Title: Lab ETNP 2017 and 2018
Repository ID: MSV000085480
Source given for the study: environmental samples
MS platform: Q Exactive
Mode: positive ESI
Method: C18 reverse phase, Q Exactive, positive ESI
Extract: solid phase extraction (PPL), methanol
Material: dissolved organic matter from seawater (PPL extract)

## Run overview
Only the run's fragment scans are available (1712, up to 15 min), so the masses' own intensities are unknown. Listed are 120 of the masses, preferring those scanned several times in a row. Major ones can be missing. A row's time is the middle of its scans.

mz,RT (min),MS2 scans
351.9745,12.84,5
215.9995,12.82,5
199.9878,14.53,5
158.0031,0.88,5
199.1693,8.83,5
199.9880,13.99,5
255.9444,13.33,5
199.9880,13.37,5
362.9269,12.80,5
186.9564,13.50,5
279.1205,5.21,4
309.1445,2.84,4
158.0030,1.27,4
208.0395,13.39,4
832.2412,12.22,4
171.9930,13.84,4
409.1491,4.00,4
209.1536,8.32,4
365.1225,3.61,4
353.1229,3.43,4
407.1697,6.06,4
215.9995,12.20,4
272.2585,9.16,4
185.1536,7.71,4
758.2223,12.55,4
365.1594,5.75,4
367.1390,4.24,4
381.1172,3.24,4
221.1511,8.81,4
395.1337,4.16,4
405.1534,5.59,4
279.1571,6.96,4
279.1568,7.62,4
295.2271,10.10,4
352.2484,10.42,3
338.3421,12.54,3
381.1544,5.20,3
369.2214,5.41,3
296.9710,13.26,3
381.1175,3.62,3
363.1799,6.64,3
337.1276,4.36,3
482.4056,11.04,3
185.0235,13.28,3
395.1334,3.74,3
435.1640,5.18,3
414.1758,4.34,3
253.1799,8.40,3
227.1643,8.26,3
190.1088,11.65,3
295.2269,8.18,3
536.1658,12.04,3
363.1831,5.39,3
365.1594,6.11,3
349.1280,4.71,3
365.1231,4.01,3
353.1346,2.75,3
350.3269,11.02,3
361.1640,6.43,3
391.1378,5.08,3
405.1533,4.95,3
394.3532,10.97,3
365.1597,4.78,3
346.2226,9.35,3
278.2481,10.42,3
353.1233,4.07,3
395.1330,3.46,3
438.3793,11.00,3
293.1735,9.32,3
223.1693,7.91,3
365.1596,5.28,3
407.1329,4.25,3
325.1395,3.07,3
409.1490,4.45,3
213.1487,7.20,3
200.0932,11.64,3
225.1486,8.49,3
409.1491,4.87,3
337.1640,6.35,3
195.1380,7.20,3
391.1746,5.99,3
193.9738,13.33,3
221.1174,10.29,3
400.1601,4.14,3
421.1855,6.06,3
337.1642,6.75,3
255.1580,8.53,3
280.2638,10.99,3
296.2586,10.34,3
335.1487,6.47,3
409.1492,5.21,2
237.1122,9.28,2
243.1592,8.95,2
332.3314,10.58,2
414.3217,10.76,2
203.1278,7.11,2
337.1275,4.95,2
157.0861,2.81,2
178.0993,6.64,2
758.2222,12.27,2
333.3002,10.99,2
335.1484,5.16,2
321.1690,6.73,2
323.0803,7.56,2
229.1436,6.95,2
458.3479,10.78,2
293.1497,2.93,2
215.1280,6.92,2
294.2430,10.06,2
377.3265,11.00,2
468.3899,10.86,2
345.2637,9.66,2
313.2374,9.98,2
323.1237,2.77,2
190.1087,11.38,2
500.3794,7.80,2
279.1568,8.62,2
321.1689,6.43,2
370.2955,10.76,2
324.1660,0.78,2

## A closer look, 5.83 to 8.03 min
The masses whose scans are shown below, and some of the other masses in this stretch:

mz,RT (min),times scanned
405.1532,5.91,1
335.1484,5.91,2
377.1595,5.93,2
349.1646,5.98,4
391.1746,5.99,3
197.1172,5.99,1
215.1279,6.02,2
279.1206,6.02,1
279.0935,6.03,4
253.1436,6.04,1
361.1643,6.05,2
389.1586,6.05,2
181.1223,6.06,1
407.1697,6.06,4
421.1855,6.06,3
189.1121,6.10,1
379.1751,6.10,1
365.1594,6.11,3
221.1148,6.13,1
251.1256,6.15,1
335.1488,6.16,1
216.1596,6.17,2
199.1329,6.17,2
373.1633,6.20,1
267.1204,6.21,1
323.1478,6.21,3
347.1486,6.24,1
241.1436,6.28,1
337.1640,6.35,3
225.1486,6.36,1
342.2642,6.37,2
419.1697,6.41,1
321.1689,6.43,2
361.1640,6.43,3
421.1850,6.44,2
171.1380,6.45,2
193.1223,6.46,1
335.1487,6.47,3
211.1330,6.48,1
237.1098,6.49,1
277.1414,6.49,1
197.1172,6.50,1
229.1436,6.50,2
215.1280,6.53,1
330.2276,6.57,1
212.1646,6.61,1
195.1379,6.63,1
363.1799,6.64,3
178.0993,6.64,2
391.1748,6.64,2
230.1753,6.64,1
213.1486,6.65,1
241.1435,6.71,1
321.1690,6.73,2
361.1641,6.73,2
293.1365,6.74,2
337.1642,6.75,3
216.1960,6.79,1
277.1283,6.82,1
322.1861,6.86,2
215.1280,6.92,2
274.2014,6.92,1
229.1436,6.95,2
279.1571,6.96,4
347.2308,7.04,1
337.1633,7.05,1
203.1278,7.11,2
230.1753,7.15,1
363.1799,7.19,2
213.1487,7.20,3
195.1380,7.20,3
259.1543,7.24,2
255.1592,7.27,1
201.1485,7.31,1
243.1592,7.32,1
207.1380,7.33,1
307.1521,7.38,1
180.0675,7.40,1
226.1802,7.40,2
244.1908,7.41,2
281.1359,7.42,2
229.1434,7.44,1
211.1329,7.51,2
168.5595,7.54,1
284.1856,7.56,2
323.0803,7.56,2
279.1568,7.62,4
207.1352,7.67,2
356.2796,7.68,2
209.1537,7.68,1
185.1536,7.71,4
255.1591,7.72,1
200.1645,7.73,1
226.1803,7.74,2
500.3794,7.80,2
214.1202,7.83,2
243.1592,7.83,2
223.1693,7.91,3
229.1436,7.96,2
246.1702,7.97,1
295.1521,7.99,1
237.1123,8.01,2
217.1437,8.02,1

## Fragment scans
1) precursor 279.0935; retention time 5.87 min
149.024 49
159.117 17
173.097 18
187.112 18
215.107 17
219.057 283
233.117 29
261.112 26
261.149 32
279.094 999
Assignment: Ion formula probably C18H16OP+. A better scan would help confirm this.

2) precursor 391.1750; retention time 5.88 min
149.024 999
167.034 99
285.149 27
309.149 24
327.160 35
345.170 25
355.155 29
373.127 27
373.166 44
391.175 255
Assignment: Likely formula C21H26O7 ([M+H]+, ion C21H27O7+). (p = 0.75).
Possible structures for C21H26O7 [M+H]+ (probability):
  24% Salvinorin B, COC(=O)C1CC(O)C(=O)C2C1(C)CCC1C(=O)OC(c3ccoc3)CC12C
  10% C=C1CC23CC1(O)CCC2C12C=COC(O1)C(C)(C(=O)OC)C2C3C(=O)OC
  6% CCOC(=O)C1CC(O)CC2C1C1CC3(OC(c4ccoc4)CC23C)C(=O)O1
  60% not listed
Assigned peaks:
  391.175 = precursor
  167.034 = C8H7O4+
  149.024 = C8H5O3+

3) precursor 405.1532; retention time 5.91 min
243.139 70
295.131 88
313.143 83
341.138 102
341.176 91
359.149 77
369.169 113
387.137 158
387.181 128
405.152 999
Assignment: Reads as metal adduct ion. (p = 0.74)

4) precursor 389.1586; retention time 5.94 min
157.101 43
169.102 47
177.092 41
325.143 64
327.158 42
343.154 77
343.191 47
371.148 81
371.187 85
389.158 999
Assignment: Ion formula probably C21H25O7+. A better scan would help confirm this. (p = 0.79).
Assigned peaks:
  389.158 = precursor
  371.148 = C21H23O6+ (loss of H2O)
  343.154 = C20H23O5+ (loss of CH2O2)
  325.143 = C20H21O4+ (loss of CH2O2 + H2O)
  177.092 = C11H13O2+
  169.102 = C13H13+
  157.101 = C12H13+

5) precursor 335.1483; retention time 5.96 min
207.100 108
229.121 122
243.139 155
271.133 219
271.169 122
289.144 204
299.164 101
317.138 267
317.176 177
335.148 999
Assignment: Likely formula C18H22O6 ([M+H]+, ion C18H23O6+). (p = 0.73).
Assigned peaks:
  335.148 = precursor
  317.138 = C18H21O5+ (loss of H2O)
  289.144 = C17H21O4+ (loss of CH2O2)
  271.133 = C17H19O3+ (loss of CH2O2 + H2O)
  243.139 = C16H19O2+ (loss of C2H4O4)

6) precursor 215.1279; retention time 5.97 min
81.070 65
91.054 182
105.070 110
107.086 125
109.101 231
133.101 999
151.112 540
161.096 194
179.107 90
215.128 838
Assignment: Tentatively the lipid FA 11:2;O2 (C11H18O4, [M+H]+). (p = 0.61).
Assigned peaks:
  215.128 = precursor
  179.107 = C11H15O2+ (loss of 2 H2O)
  161.096 = C11H13O+ (loss of 3 H2O)
  151.112 = C10H15O+ (loss of CH2O2 + H2O)
  133.101 = C10H13+
  109.101 = C8H13+ (loss of C3H6O4)
  107.086 = C8H11+ (loss of C3H8O4)
  105.070 = C8H9+
  91.054 = C7H7+
  81.070 = C6H9+ (loss of C5H10O4)

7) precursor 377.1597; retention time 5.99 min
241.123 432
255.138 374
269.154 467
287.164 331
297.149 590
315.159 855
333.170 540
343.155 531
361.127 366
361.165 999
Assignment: Ion formula C20H25O7+; adduct and structure open. (p = 0.96).
Assigned peaks:
  333.170 = C19H25O5+ (loss of CO2)
  315.159 = C19H23O4+ (loss of CH2O3)
  297.149 = C19H21O3+ (loss of CH4O4)
  287.164 = C18H23O3+ (loss of C2H2O4)
  269.154 = C18H21O2+ (loss of C2H4O5)
  255.138 = C17H19O2+ (loss of C3H6O5)
  241.123 = C16H17O2+ (loss of C4H8O5)

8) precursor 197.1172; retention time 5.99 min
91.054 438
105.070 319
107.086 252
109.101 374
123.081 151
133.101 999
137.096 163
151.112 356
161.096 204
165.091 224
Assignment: Appears at about the same time as scan 6, and together they fit one molecule, C11H18O4, as [M+H]+ there and [M+H-H2O]+ here. That would make the ion C11H17O3+.
Possible structures for C11H16O3 [M+H]+ (probability):
  17% Loliolide, CC1(C)CC(O)CC2(C)OC(=O)C=C12
  4% 1-oxacyclododec-9-ene-2,12-dione, O=C1CC=CCCCCCCC(=O)O1
  79% not listed
Assigned peaks:
  165.091 = C10H13O2+ (loss of CH4O)
  161.096 = C11H13O+ (loss of 2 H2O)
  151.112 = C10H15O+ (loss of CH2O2)
  137.096 = C9H13O+ (loss of C2H4O2)
  133.101 = C10H13+ (loss of CH2O2 + H2O)
  123.081 = C8H11O+ (loss of C3H6O2)
  109.101 = C8H13+ (loss of C3H4O3)
  107.086 = C8H11+ (loss of C3H6O3)
  105.070 = C8H9+ (loss of C3H8O3)
  91.054 = C7H7+ (loss of C4H10O3)

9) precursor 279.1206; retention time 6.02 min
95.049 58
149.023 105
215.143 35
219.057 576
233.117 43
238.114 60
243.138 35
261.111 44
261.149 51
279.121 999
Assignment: Ion formula C13H20NaO5+; adduct and structure open. This ion alone may not settle the call.

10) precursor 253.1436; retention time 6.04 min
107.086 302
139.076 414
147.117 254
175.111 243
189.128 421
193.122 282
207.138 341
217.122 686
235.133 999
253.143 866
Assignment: Likely formula C14H20O4 ([M+H]+, ion C14H21O4+). (p = 0.93).
Assigned peaks:
  253.143 = precursor
  235.133 = C14H19O3+ (loss of H2O)
  217.122 = C14H17O2+ (loss of 2 H2O)
  207.138 = C13H19O2+ (loss of CH2O2)
  193.122 = C12H17O2+ (loss of C2H4O2)
  189.128 = C13H17O+ (loss of CH2O2 + H2O)
  175.111 = C12H15O+ (loss of C2H6O3)
  147.117 = C11H15+ (loss of C3H6O4)
  139.076 = C8H11O2+ (loss of C6H10O2)
  107.086 = C8H11+ (loss of C6H10O4)

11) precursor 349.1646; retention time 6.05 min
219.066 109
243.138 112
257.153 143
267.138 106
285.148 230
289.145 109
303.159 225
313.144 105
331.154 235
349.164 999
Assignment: Likely formula C19H24O6 ([M+H]+, ion C19H25O6+). (p = 0.89).
Assigned peaks:
  349.164 = precursor
  331.154 = C19H23O5+ (loss of H2O)
  313.144 = C19H21O4+ (loss of 2 H2O)
  303.159 = C18H23O4+ (loss of CH2O2)
  289.145 = C17H21O4+ (loss of C2H4O2)
  285.148 = C18H21O3+ (loss of CH2O2 + H2O)
  267.138 = C18H19O2+
  257.153 = C17H21O2+ (loss of C2H4O4)
  243.138 = C16H19O2+ (loss of C3H6O4)
  219.066 = C12H11O4+ (loss of C7H14O2)

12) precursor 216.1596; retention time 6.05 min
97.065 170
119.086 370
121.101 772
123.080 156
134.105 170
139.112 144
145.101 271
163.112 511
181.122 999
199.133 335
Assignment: Likely formula C11H18O3 ([M+NH4]+, ion C11H22NO3+). (p = 0.98).
Possible structures for C11H18O3 [M+NH4]+ (probability):
  26% 5-(6-oxoheptyl)oxolan-2-one, CC(=O)CCCCCC1CCC(=O)O1
  12% undecane-2,5,10-trione, CC(=O)CCCCC(=O)CCC(C)=O
  4% CC(=O)CCCCC1OC(=O)CC1C (in silico)
  58% not listed
Assigned peaks:
  199.133 = C11H19O3+ (loss of NH3)
  181.122 = C11H17O2+ (loss of H2O + NH3)
  163.112 = C11H15O+ (loss of 2 H2O + NH3)
  145.101 = C11H13+
  139.112 = C9H15O+ (loss of C2H7NO2)
  123.080 = C8H11O+
  121.101 = C9H13+
  119.086 = C9H11+
  97.065 = C6H9O+ (loss of C5H13NO2)

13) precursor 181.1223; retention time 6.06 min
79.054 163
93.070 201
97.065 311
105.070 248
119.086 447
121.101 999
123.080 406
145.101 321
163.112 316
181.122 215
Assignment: Ion formula C11H17O2+; adduct and structure open. May be an in-source fragment. (p = 1.00).
Assigned peaks:
  181.122 = precursor
  163.112 = C11H15O+ (loss of H2O)
  145.101 = C11H13+ (loss of 2 H2O)
  123.080 = C8H11O+ (loss of C3H6O)
  121.101 = C9H13+ (loss of C2H4O2)
  119.086 = C9H11+ (loss of C2H6O2)
  105.070 = C8H9+ (loss of C3H8O2)
  97.065 = C6H9O+ (loss of C5H8O)
  93.070 = C7H9+ (loss of C4H8O2)
  79.054 = C6H7+ (loss of C5H10O2)

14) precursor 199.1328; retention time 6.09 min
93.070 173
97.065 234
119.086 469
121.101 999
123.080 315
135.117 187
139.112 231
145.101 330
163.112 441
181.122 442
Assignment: Comes out with scan 12, and together they fit one molecule, C11H18O3, as [M+NH4]+ there and [M+H]+ here. That would make the ion C11H19O3+.
Assigned peaks:
  181.122 = C11H17O2+ (loss of H2O)
  163.112 = C11H15O+ (loss of 2 H2O)
  145.101 = C11H13+ (loss of 3 H2O)
  139.112 = C9H15O+ (loss of C2H4O2)
  135.117 = C10H15+ (loss of CH2O2 + H2O)
  123.080 = C8H11O+ (loss of C3H8O2)
  121.101 = C9H13+ (loss of C2H6O3)
  119.086 = C9H11+
  97.065 = C6H9O+ (loss of C5H10O2)
  93.070 = C7H9+ (loss of C4H10O3)

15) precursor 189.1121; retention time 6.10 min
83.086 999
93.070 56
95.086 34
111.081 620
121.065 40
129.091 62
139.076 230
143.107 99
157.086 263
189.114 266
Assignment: [M+H]+ of C9H16O4; a weak lead is Suberic acid monomethyl ester, COC(=O)CCCCCCC(=O)O or something close to it. (p = 0.51).
Possible structures for C9H16O4 [M+H]+ (probability):
  35% Suberic acid monomethyl ester, COC(=O)CCCCCCC(=O)O
  10% Azelaic acid, O=C(O)CCCCCCCC(=O)O
  55% not listed
Assigned peaks:
  189.114 = precursor
  157.086 = C8H13O3+ (loss of CH4O)
  143.107 = C8H15O2+ (loss of CH2O2)
  139.076 = C8H11O2+
  129.091 = C7H13O2+ (loss of C2H4O2)
  111.081 = C7H11O+ (loss of C2H6O3)
  93.070 = C7H9+
  83.086 = C6H11+ (loss of C3H6O4)

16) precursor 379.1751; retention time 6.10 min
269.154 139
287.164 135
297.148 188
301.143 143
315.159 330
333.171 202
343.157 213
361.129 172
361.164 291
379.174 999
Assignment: Likely formula C20H26O7 ([M+H]+, ion C20H27O7+). (p = 0.91).
Assigned peaks:
  379.174 = precursor
  333.171 = C19H25O5+ (loss of CH2O2)
  315.159 = C19H23O4+ (loss of CH2O2 + H2O)
  301.143 = C18H21O4+ (loss of C2H6O3)
  297.148 = C19H21O3+
  287.164 = C18H23O3+ (loss of C2H4O4)
  269.154 = C18H21O2+ (loss of C2H6O5)

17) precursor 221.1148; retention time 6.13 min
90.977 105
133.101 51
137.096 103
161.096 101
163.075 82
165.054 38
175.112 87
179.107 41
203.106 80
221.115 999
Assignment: Elutes with scan 12, and together they fit one molecule, C11H18O3, as [M+NH4]+ there and [M+Na]+ here. So this ion is probably C11H18NaO3+.
Assigned peaks:
  221.115 = precursor
  179.107 = C11H15O2+
  161.096 = C11H13O+
  137.096 = C9H13O+ (loss of C2H5NaO2)
  133.101 = C10H13+

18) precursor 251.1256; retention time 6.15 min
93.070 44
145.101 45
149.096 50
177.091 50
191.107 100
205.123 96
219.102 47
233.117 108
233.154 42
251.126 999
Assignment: Likely formula C12H20O4 ([M+Na]+, ion C12H20NaO4+). A better scan would help confirm this. (p = 0.85).
Assigned peaks:
  251.126 = precursor
  191.107 = C12H15O2+
  177.091 = C11H13O2+
  149.096 = C10H13O+
  145.101 = C11H13+
  93.070 = C7H9+ (loss of C5H11NaO4)

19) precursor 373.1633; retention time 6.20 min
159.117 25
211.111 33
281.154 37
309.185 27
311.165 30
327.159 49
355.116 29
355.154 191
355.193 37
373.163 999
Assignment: Ion formula probably C19H26NaO6+. A better scan would help confirm this.

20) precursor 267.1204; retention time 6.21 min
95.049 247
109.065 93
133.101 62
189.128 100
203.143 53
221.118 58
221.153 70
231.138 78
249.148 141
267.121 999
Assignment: Ion formula probably C12H20NaO5+. (p = 0.61).
Assigned peaks:
  267.121 = precursor
  133.101 = C10H13+
  109.065 = C7H9O+ (loss of C5H11NaO4)
  95.049 = C6H7O+ (loss of C6H13NaO4)

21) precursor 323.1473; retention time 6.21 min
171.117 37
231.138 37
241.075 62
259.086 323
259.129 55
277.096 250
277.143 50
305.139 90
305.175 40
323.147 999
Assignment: Ion formula probably C15H24NaO6+. A better scan would help confirm this.

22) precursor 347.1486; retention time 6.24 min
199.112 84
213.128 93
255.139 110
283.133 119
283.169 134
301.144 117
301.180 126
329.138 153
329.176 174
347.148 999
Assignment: Likely formula C19H22O6 ([M+H]+, ion C19H23O6+). (p = 0.76).
Possible structures for C19H22O6 [M+H]+ (probability):
  17% Gibberellic acid, C=C1CC23CC1(O)CCC2C12C=CC(O)C(C)(C(=O)O1)C2C3C(=O)O
  6% Ponalactone A, CC(C)C1OC(=O)C=C2C1=CC1OC(=O)C3(C)C(O)C4OC4C2(C)C13
  77% not listed
Assigned peaks:
  347.148 = precursor
  329.138 = C19H21O5+ (loss of H2O)
  301.144 = C18H21O4+ (loss of CH2O2)
  283.133 = C18H19O3+ (loss of CH2O2 + H2O)
  255.139 = C17H19O2+ (loss of C2H4O4)
  213.128 = C15H17O+ (loss of C4H6O5)
  199.112 = C14H15O+ (loss of C5H8O5)

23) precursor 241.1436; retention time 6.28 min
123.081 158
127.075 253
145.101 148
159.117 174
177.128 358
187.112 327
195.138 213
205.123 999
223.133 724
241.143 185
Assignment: Ion formula C13H21O4+; adduct and structure open. (p = 1.00).
Assigned peaks:
  241.143 = precursor
  223.133 = C13H19O3+ (loss of H2O)
  205.123 = C13H17O2+ (loss of 2 H2O)
  195.138 = C12H19O2+ (loss of CH2O2)
  187.112 = C13H15O+ (loss of 3 H2O)
  177.128 = C12H17O+ (loss of CH2O2 + H2O)
  159.117 = C12H15+
  145.101 = C11H13+
  127.075 = C7H11O2+ (loss of C6H10O2)
  123.081 = C8H11O+ (loss of C5H10O3)

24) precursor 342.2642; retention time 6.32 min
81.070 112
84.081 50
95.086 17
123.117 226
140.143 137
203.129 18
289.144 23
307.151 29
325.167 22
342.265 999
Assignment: Ion formula C19H36NO4+; adduct and structure open. (p = 1.00). Class: Fatty Acyls.
Assigned peaks:
  342.265 = precursor
  203.129 = C10H19O4+ (loss of C9H17N)
  140.143 = C9H18N+
  123.117 = C9H15+
  95.086 = C7H11+
  84.081 = C5H10N+
  81.070 = C6H9+

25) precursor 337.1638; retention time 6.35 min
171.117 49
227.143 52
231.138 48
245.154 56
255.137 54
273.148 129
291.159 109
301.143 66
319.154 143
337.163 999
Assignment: Precursor loses H2O to 319.154, 2 H2O to 301.143, CH2O2 to 291.159, CH2O2 + H2O to 273.148. Tentative formulas, best first: C18H25O6+, score 0.88. The first would be C18H24O6 as [M+H]+. Assuming C18H25O6+: assigned ions: 319.154 C18H23O5+, 301.143 C18H21O4+, 291.159 C17H23O4+, 273.148 C17H21O3+, 255.137 C17H19O2+, 245.154 C16H21O2+, 231.138 C15H19O2+, 227.143 C16H19O+, 171.117 C13H15+. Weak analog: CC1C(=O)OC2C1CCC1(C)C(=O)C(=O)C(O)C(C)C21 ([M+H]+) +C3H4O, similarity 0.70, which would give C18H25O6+.

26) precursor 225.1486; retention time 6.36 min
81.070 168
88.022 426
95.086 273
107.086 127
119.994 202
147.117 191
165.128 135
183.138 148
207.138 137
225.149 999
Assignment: Ion formula C13H21O3+; adduct and structure open. (p = 1.00).
Assigned peaks:
  225.149 = precursor
  207.138 = C13H19O2+ (loss of H2O)
  183.138 = C11H19O2+ (loss of C2H2O)
  165.128 = C11H17O+ (loss of C2H4O2)
  147.117 = C11H15+ (loss of C2H6O3)
  107.086 = C8H11+ (loss of C5H10O3)
  95.086 = C7H11+ (loss of C6H10O3)
  81.070 = C6H9+ (loss of C7H12O3)

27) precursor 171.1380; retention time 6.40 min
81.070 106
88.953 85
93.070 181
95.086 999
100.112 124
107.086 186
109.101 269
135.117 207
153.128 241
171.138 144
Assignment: Likely formula C10H18O2 ([M+H]+, ion C10H19O2+). (p = 0.99).
Possible structures for C10H18O2 [M+H]+ (probability):
  12% 3-propan-2-ylheptane-2,6-dione, CC(=O)CCC(C(C)=O)C(C)C
  8% delta-Decalactone, CCCCCC1CCCC(=O)O1
  4% decane-2,9-dione, CC(=O)CCCCCCC(C)=O
  76% not listed
Assigned peaks:
  171.138 = precursor
  153.128 = C10H17O+ (loss of H2O)
  135.117 = C10H15+ (loss of 2 H2O)
  109.101 = C8H13+ (loss of C2H6O2)
  107.086 = C8H11+
  95.086 = C7H11+ (loss of C3H8O2)
  93.070 = C7H9+
  81.070 = C6H9+ (loss of C4H10O2)

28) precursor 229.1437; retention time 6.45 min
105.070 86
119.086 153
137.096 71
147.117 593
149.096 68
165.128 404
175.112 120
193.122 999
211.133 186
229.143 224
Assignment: Tentatively the lipid FA 12:2;O2 (C12H20O4, [M+H]+). (p = 0.53).
Assigned peaks:
  229.143 = precursor
  211.133 = C12H19O3+ (loss of H2O)
  193.122 = C12H17O2+ (loss of 2 H2O)
  175.112 = C12H15O+ (loss of 3 H2O)
  165.128 = C11H17O+ (loss of CH2O2 + H2O)
  149.096 = C10H13O+
  147.117 = C11H15+
  137.096 = C9H13O+ (loss of C3H8O3)
  119.086 = C9H11+
  105.070 = C8H9+

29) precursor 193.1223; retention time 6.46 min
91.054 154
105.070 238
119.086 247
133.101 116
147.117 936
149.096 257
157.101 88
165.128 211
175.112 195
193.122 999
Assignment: Elutes with scan 28, and together they fit one molecule, C12H20O4, as [M+H]+ there and [M+H-2H2O]+ here. So this ion is probably C12H17O2+.
Assigned peaks:
  193.122 = precursor
  175.112 = C12H15O+ (loss of H2O)
  165.128 = C11H17O+ (loss of CO)
  157.101 = C12H13+ (loss of 2 H2O)
  149.096 = C10H13O+ (loss of C2H4O)
  147.117 = C11H15+ (loss of CH2O2)
  133.101 = C10H13+ (loss of C2H4O2)
  119.086 = C9H11+ (loss of C3H6O2)
  105.070 = C8H9+ (loss of C4H8O2)
  91.054 = C7H7+ (loss of C5H10O2)

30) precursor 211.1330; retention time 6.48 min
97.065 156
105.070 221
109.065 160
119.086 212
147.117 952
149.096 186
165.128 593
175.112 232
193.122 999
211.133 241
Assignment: Appears at about the same time as scan 28, and the two masses fit one molecule, C12H20O4, as [M+H]+ there and [M+H-H2O]+ here. The ion is then C12H19O3+.
Assigned peaks:
  211.133 = precursor
  193.122 = C12H17O2+ (loss of H2O)
  175.112 = C12H15O+ (loss of 2 H2O)
  165.128 = C11H17O+ (loss of CH2O2)
  149.096 = C10H13O+ (loss of C2H6O2)
  147.117 = C11H15+ (loss of CH2O2 + H2O)
  119.086 = C9H11+ (loss of C3H8O3)
  109.065 = C7H9O+ (loss of C5H10O2)
  105.070 = C8H9+ (loss of C4H10O3)
  97.065 = C6H9O+ (loss of C6H10O2)

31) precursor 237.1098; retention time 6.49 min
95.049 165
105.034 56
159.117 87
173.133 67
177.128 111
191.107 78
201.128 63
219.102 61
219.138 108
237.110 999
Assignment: Likely formula C11H18O4 ([M+Na]+, ion C11H18NaO4+). This ion alone may not settle the call. (p = 0.92).
Assigned peaks:
  237.110 = precursor
  105.034 = C7H5O+
  95.049 = C6H7O+ (loss of C5H11NaO3)

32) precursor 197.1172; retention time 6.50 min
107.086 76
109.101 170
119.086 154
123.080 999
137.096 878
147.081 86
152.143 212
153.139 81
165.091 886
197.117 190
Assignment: Ion formula C11H17O3+; adduct and structure open. (p = 1.00).
Assigned peaks:
  197.117 = precursor
  165.091 = C10H13O2+ (loss of CH4O)
  147.081 = C10H11O+
  137.096 = C9H13O+ (loss of C2H4O2)
  123.080 = C8H11O+ (loss of C3H6O2)
  119.086 = C9H11+ (loss of C2H6O3)
  109.101 = C8H13+ (loss of C3H4O3)
  107.086 = C8H11+ (loss of C3H6O3)

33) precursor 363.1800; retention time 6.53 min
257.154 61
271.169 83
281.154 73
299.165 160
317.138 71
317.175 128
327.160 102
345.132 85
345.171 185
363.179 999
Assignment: Likely formula C20H26O6 ([M+H]+, ion C20H27O6+). (p = 0.88).
Assigned peaks:
  363.179 = precursor
  345.171 = C20H25O5+ (loss of H2O)
  327.160 = C20H23O4+ (loss of 2 H2O)
  317.175 = C19H25O4+ (loss of CH2O2)
  317.138 = C18H21O5+ (loss of C2H6O)
  299.165 = C19H23O3+ (loss of CH2O2 + H2O)
  281.154 = C19H21O2+
  271.169 = C18H23O2+ (loss of C2H4O4)
  257.154 = C17H21O2+ (loss of C3H6O4)

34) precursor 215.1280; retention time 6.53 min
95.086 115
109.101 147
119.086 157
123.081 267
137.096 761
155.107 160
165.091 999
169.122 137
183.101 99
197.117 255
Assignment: Appears at about the same time as scan 31, and the two masses fit one molecule, C11H18O4, as [M+Na]+ there and [M+H]+ here. The ion is then C11H19O4+.
Assigned peaks:
  197.117 = C11H17O3+ (loss of H2O)
  183.101 = C10H15O3+ (loss of CH4O)
  169.122 = C10H17O2+ (loss of CH2O2)
  165.091 = C10H13O2+
  155.107 = C9H15O2+ (loss of C2H4O2)
  137.096 = C9H13O+ (loss of C2H6O3)
  123.081 = C8H11O+ (loss of C3H8O3)
  119.086 = C9H11+
  109.101 = C8H13+ (loss of C3H6O4)
  95.086 = C7H11+ (loss of C4H8O4)

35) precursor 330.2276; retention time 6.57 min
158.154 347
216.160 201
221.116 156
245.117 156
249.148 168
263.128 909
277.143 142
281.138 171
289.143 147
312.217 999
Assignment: Ion formula C17H32NO5+; adduct and structure open. (p = 0.95).
Assigned peaks:
  312.217 = C17H30NO4+ (loss of H2O)
  249.148 = C15H21O3+
  216.160 = C11H22NO3+ (loss of C6H10O2)
  158.154 = C9H20NO+ (loss of C8H12O4)

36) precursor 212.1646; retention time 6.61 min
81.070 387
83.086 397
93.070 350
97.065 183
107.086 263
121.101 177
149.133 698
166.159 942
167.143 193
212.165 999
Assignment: Ion formula C12H22NO2+; adduct and structure open. (p = 1.00).
Assigned peaks:
  212.165 = precursor
  167.143 = C11H19O+ (loss of CH3NO)
  166.159 = C11H20N+ (loss of CH2O2)
  149.133 = C11H17+ (loss of CH5NO2)
  121.101 = C9H13+ (loss of C3H9NO2)
  107.086 = C8H11+ (loss of C4H11NO2)
  97.065 = C6H9O+ (loss of C6H13NO)
  93.070 = C7H9+ (loss of C5H13NO2)
  83.086 = C6H11+ (loss of C6H11NO2)
  81.070 = C6H9+ (loss of C6H13NO2)

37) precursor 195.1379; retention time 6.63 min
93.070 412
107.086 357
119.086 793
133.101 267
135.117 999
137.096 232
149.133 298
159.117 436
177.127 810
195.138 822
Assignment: Ion formula C12H19O2+; adduct and structure open. (p = 1.00).
Assigned peaks:
  195.138 = precursor
  177.127 = C12H17O+ (loss of H2O)
  159.117 = C12H15+ (loss of 2 H2O)
  149.133 = C11H17+ (loss of CH2O2)
  137.096 = C9H13O+ (loss of C3H6O)
  135.117 = C10H15+ (loss of C2H4O2)
  133.101 = C10H13+ (loss of C2H6O2)
  119.086 = C9H11+ (loss of C3H8O2)
  107.086 = C8H11+ (loss of C4H8O2)
  93.070 = C7H9+ (loss of C5H10O2)

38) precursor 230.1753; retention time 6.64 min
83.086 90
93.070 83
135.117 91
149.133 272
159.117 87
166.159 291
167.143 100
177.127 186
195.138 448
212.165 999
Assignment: Likely formula C12H23NO3 ([M+H]+, ion C12H24NO3+). (p = 0.97). Class: Fatty Acyls.
Possible structures for C12H23NO3 [M+H]+ (probability):
  21% 12-amino-12-oxododecanoic acid, NC(=O)CCCCCCCCCCC(=O)O (in silico)
  79% not listed
Assigned peaks:
  212.165 = C12H22NO2+ (loss of H2O)
  195.138 = C12H19O2+ (loss of H2O + NH3)
  177.127 = C12H17O+ (loss of 2 H2O + NH3)
  167.143 = C11H19O+ (loss of CH5NO2)
  166.159 = C11H20N+ (loss of CH2O2 + H2O)
  159.117 = C12H15+
  149.133 = C11H17+
  135.117 = C10H15+
  93.070 = C7H9+
  83.086 = C6H11+ (loss of C6H13NO3)

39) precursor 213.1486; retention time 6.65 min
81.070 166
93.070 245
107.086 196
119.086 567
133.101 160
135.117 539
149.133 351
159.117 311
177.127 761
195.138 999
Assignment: Appears at about the same time as scan 38, and together they fit one molecule, C12H23NO3, as [M+H]+ there and [M+H-NH3]+ here. The ion is then C12H21O3+.
Assigned peaks:
  195.138 = C12H19O2+ (loss of H2O)
  177.127 = C12H17O+ (loss of 2 H2O)
  159.117 = C12H15+ (loss of 3 H2O)
  149.133 = C11H17+ (loss of CH2O2 + H2O)
  135.117 = C10H15+ (loss of C2H6O3)
  133.101 = C10H13+
  119.086 = C9H11+
  107.086 = C8H11+ (loss of C4H10O3)
  93.070 = C7H9+ (loss of C5H12O3)
  81.070 = C6H9+ (loss of C6H12O3)

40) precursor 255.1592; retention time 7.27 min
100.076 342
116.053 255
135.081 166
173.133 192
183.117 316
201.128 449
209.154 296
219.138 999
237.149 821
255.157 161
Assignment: Likely formula C14H22O4 ([M+H]+, ion C14H23O4+). (p = 0.79).
Assigned peaks:
  255.157 = precursor
  237.149 = C14H21O3+ (loss of H2O)
  219.138 = C14H19O2+ (loss of 2 H2O)
  209.154 = C13H21O2+ (loss of CH2O2)
  201.128 = C14H17O+ (loss of 3 H2O)
  183.117 = C14H15+
  173.133 = C13H17+
  135.081 = C9H11O+ (loss of C5H12O3)

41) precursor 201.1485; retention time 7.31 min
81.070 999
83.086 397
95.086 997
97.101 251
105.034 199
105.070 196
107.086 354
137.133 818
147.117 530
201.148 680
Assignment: Likely formula C11H20O3 ([M+H]+, ion C11H21O3+). (p = 0.88).
Possible structures for C11H20O3 [M+H]+ (probability):
  15% 9-acetyl pelargonic acid, CC(=O)CCCCCCCCC(=O)O
  85% not listed
Assigned peaks:
  201.148 = precursor
  147.117 = C11H15+ (loss of 3 H2O)
  137.133 = C10H17+ (loss of CH2O2 + H2O)
  107.086 = C8H11+
  105.070 = C8H9+
  97.101 = C7H13+ (loss of C4H8O3)
  95.086 = C7H11+ (loss of C4H10O3)
  83.086 = C6H11+ (loss of C5H10O3)
  81.070 = C6H9+ (loss of C5H12O3)

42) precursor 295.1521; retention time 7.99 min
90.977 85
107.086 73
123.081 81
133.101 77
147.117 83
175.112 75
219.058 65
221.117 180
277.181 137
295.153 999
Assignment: Ion formula C14H24NaO5+; adduct and structure open. This ion alone may not settle the call. (p = 0.94).
Assigned peaks:
  295.153 = precursor
  221.117 = C13H17O3+
  175.112 = C12H15O+
  147.117 = C11H15+
  133.101 = C10H13+
  123.081 = C8H11O+ (loss of C6H13NaO4)
  107.086 = C8H11+ (loss of C6H13NaO5)

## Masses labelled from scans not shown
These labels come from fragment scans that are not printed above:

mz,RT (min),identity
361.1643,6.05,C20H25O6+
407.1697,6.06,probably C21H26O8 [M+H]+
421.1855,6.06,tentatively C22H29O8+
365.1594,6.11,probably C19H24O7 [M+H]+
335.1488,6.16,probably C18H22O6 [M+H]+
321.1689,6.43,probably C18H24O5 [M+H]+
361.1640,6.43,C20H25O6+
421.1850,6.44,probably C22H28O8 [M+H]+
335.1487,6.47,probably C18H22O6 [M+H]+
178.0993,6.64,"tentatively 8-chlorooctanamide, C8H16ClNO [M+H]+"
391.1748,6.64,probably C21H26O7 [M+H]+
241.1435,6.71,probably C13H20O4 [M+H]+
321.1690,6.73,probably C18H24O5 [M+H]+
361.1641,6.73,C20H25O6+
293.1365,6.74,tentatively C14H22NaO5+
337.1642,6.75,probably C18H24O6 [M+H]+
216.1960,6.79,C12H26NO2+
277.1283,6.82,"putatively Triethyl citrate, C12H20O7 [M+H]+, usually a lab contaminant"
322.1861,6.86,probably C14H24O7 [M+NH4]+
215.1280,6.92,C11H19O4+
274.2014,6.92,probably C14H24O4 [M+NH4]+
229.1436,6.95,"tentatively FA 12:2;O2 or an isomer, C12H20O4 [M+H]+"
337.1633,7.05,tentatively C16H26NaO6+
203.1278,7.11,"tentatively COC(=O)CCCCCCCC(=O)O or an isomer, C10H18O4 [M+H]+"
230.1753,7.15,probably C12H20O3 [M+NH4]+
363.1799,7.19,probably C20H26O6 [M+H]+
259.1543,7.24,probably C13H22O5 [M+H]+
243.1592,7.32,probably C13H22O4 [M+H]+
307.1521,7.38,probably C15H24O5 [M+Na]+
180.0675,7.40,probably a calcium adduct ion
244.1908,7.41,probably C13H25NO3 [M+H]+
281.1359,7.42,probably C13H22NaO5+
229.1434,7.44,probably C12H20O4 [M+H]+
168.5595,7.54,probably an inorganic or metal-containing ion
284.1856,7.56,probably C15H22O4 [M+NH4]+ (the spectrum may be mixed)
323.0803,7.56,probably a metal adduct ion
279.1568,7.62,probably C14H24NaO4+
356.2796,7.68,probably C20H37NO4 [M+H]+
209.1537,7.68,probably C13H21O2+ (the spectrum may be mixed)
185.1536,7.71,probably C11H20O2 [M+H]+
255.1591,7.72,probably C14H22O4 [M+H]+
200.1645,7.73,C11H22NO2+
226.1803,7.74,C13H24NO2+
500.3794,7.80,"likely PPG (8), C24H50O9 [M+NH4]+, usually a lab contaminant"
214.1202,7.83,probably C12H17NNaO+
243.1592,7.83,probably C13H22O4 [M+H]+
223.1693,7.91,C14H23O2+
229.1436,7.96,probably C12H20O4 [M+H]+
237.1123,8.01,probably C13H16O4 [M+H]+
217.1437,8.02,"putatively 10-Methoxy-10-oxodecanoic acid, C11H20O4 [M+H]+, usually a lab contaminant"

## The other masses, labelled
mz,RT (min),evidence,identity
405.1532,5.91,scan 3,probably a metal adduct ion
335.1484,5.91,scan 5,probably C18H22O6 [M+H]+
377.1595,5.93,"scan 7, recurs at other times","C20H25O7+ (perhaps background, or a peak's tail)"
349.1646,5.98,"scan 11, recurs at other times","probably C19H24O6 [M+H]+ (perhaps background, or a peak's tail)"
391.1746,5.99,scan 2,probably C21H26O7 [M+H]+
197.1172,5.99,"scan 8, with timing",probably [M+H-H2O]+ of the molecule that gives 215.1279 (tentatively FA 11:2;O2)
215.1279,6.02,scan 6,"tentatively FA 11:2;O2, C11H18O4 [M+H]+"
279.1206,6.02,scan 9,probably C13H20NaO5+
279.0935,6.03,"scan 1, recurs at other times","tentatively C18H16OP+ (perhaps background, or a peak's tail)"
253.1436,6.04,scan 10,probably C14H20O4 [M+H]+
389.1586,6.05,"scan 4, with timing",probably [M+H-H2O]+ of the molecule that gives 407.1697 (C21H26O8)
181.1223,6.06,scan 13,C11H17O2+
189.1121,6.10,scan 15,"tentatively Suberic acid monomethyl ester or an isomer, C9H16O4 [M+H]+"
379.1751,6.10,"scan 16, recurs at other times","probably C20H26O7 [M+H]+ (perhaps background, or a peak's tail)"
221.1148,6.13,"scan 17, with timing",probably [M+Na]+ of the molecule that gives 216.1596 (C11H18O3)
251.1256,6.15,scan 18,probably C12H20O4 [M+Na]+
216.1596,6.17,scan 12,probably C11H18O3 [M+NH4]+
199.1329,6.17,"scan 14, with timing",probably [M+H]+ of the molecule that gives 216.1596 (C11H18O3)
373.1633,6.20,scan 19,tentatively C19H26NaO6+
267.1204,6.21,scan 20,tentatively C12H20NaO5+
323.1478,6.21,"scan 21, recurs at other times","tentatively C15H24NaO6+ (perhaps background, or a peak's tail)"
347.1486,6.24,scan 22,probably C19H22O6 [M+H]+
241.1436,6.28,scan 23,C13H21O4+
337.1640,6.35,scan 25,no label
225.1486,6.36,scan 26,C13H21O3+
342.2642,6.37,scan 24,C19H36NO4+
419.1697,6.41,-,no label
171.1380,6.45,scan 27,probably C10H18O2 [M+H]+
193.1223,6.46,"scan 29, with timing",probably [M+H-2H2O]+ of the molecule that gives 229.1436 (tentatively FA 12:2;O2)
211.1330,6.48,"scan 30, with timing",probably [M+H-H2O]+ of the molecule that gives 229.1436 (tentatively FA 12:2;O2)
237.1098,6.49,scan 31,probably C11H18O4 [M+Na]+
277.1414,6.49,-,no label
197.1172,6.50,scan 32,C11H17O3+
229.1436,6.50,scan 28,"tentatively FA 12:2;O2, C12H20O4 [M+H]+"
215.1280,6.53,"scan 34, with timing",probably [M+H]+ of the molecule that gives 237.1098 (C11H18O4)
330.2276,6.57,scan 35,C17H32NO5+
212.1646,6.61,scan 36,C12H22NO2+
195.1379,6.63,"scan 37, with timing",probably [M+H-H2O]+ of the molecule that gives 213.1486 (C12H20O3)
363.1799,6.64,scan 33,probably C20H26O6 [M+H]+
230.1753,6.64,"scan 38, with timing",probably [M+NH4]+ of the molecule that gives 213.1486 (C12H20O3)
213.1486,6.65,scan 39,probably C12H20O3 [M+H]+
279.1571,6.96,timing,probably [M+Na]+ of the molecule that gives 274.2014 (C14H24O4)
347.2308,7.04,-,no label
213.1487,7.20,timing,probably [M+H]+ of the molecule that gives 230.1753 (C12H20O3)
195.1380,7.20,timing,probably [M+H-H2O]+ of the molecule that gives 230.1753 (C12H20O3)
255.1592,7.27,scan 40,probably C14H22O4 [M+H]+
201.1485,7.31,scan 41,probably C11H20O3 [M+H]+
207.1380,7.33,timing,probably [M+H-2H2O]+ of the molecule that gives 243.1592 (C13H22O4)
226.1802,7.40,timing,probably [M+H-H2O]+ of the molecule that gives 244.1908 (C13H25NO3)
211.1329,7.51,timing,probably [M+H-H2O]+ of the molecule that gives 229.1434 (C12H20O4)
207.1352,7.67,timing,probably [M+Na]+ of the molecule that gives 185.1536 (C11H20O2)
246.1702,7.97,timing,probably [M+NH4]+ of the molecule that gives 229.1436 (C12H20O4)
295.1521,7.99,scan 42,probably C14H24NaO5+

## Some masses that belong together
- At 6.02 min, 2 masses probably come from one molecule, tentatively FA 11:2;O2 (C11H18O4): 215.1279 [M+H]+ and 197.1172 [M+H-H2O]+.
- At 6.06 min, 2 masses probably come from one molecule, C21H26O8: 407.1697 [M+H]+ and 389.1586 [M+H-H2O]+.
- At 6.17 min, 3 masses probably come from one molecule, C11H18O3: 216.1596 [M+NH4]+, 199.1329 [M+H]+ and 221.1148 [M+Na]+.
- At 6.49 min, 2 masses probably come from one molecule, C11H18O4: 237.1098 [M+Na]+ and 215.1280 [M+H]+.
- At 6.50 min, 3 masses probably come from one molecule, tentatively FA 12:2;O2 (C12H20O4): 229.1436 [M+H]+, 211.1330 [M+H-H2O]+ and 193.1223 [M+H-2H2O]+.
- At 6.65 min, 3 masses probably come from one molecule, C12H20O3: 213.1486 [M+H]+, 230.1753 [M+NH4]+ and 195.1379 [M+H-H2O]+.
- At 6.92 min, 2 masses probably come from one molecule, C14H24O4: 274.2014 [M+NH4]+ and 279.1571 [M+Na]+.
- At 7.15 min, 3 masses probably come from one molecule, C12H20O3: 230.1753 [M+NH4]+, 213.1487 [M+H]+ and 195.1380 [M+H-H2O]+.
- At 7.32 min, 2 masses probably come from one molecule, C13H22O4: 243.1592 [M+H]+ and 207.1380 [M+H-2H2O]+.
- At 7.41 min, 2 masses probably come from one molecule, C13H25NO3: 244.1908 [M+H]+ and 226.1802 [M+H-H2O]+.
- At 7.44 min, 2 masses probably come from one molecule, C12H20O4: 229.1434 [M+H]+ and 211.1329 [M+H-H2O]+.
- At 7.71 min, 2 masses probably come from one molecule, C11H20O2: 185.1536 [M+H]+ and 207.1352 [M+Na]+.
- At 7.96 min, 2 masses probably come from one molecule, C12H20O4: 229.1436 [M+H]+ and 246.1702 [M+NH4]+.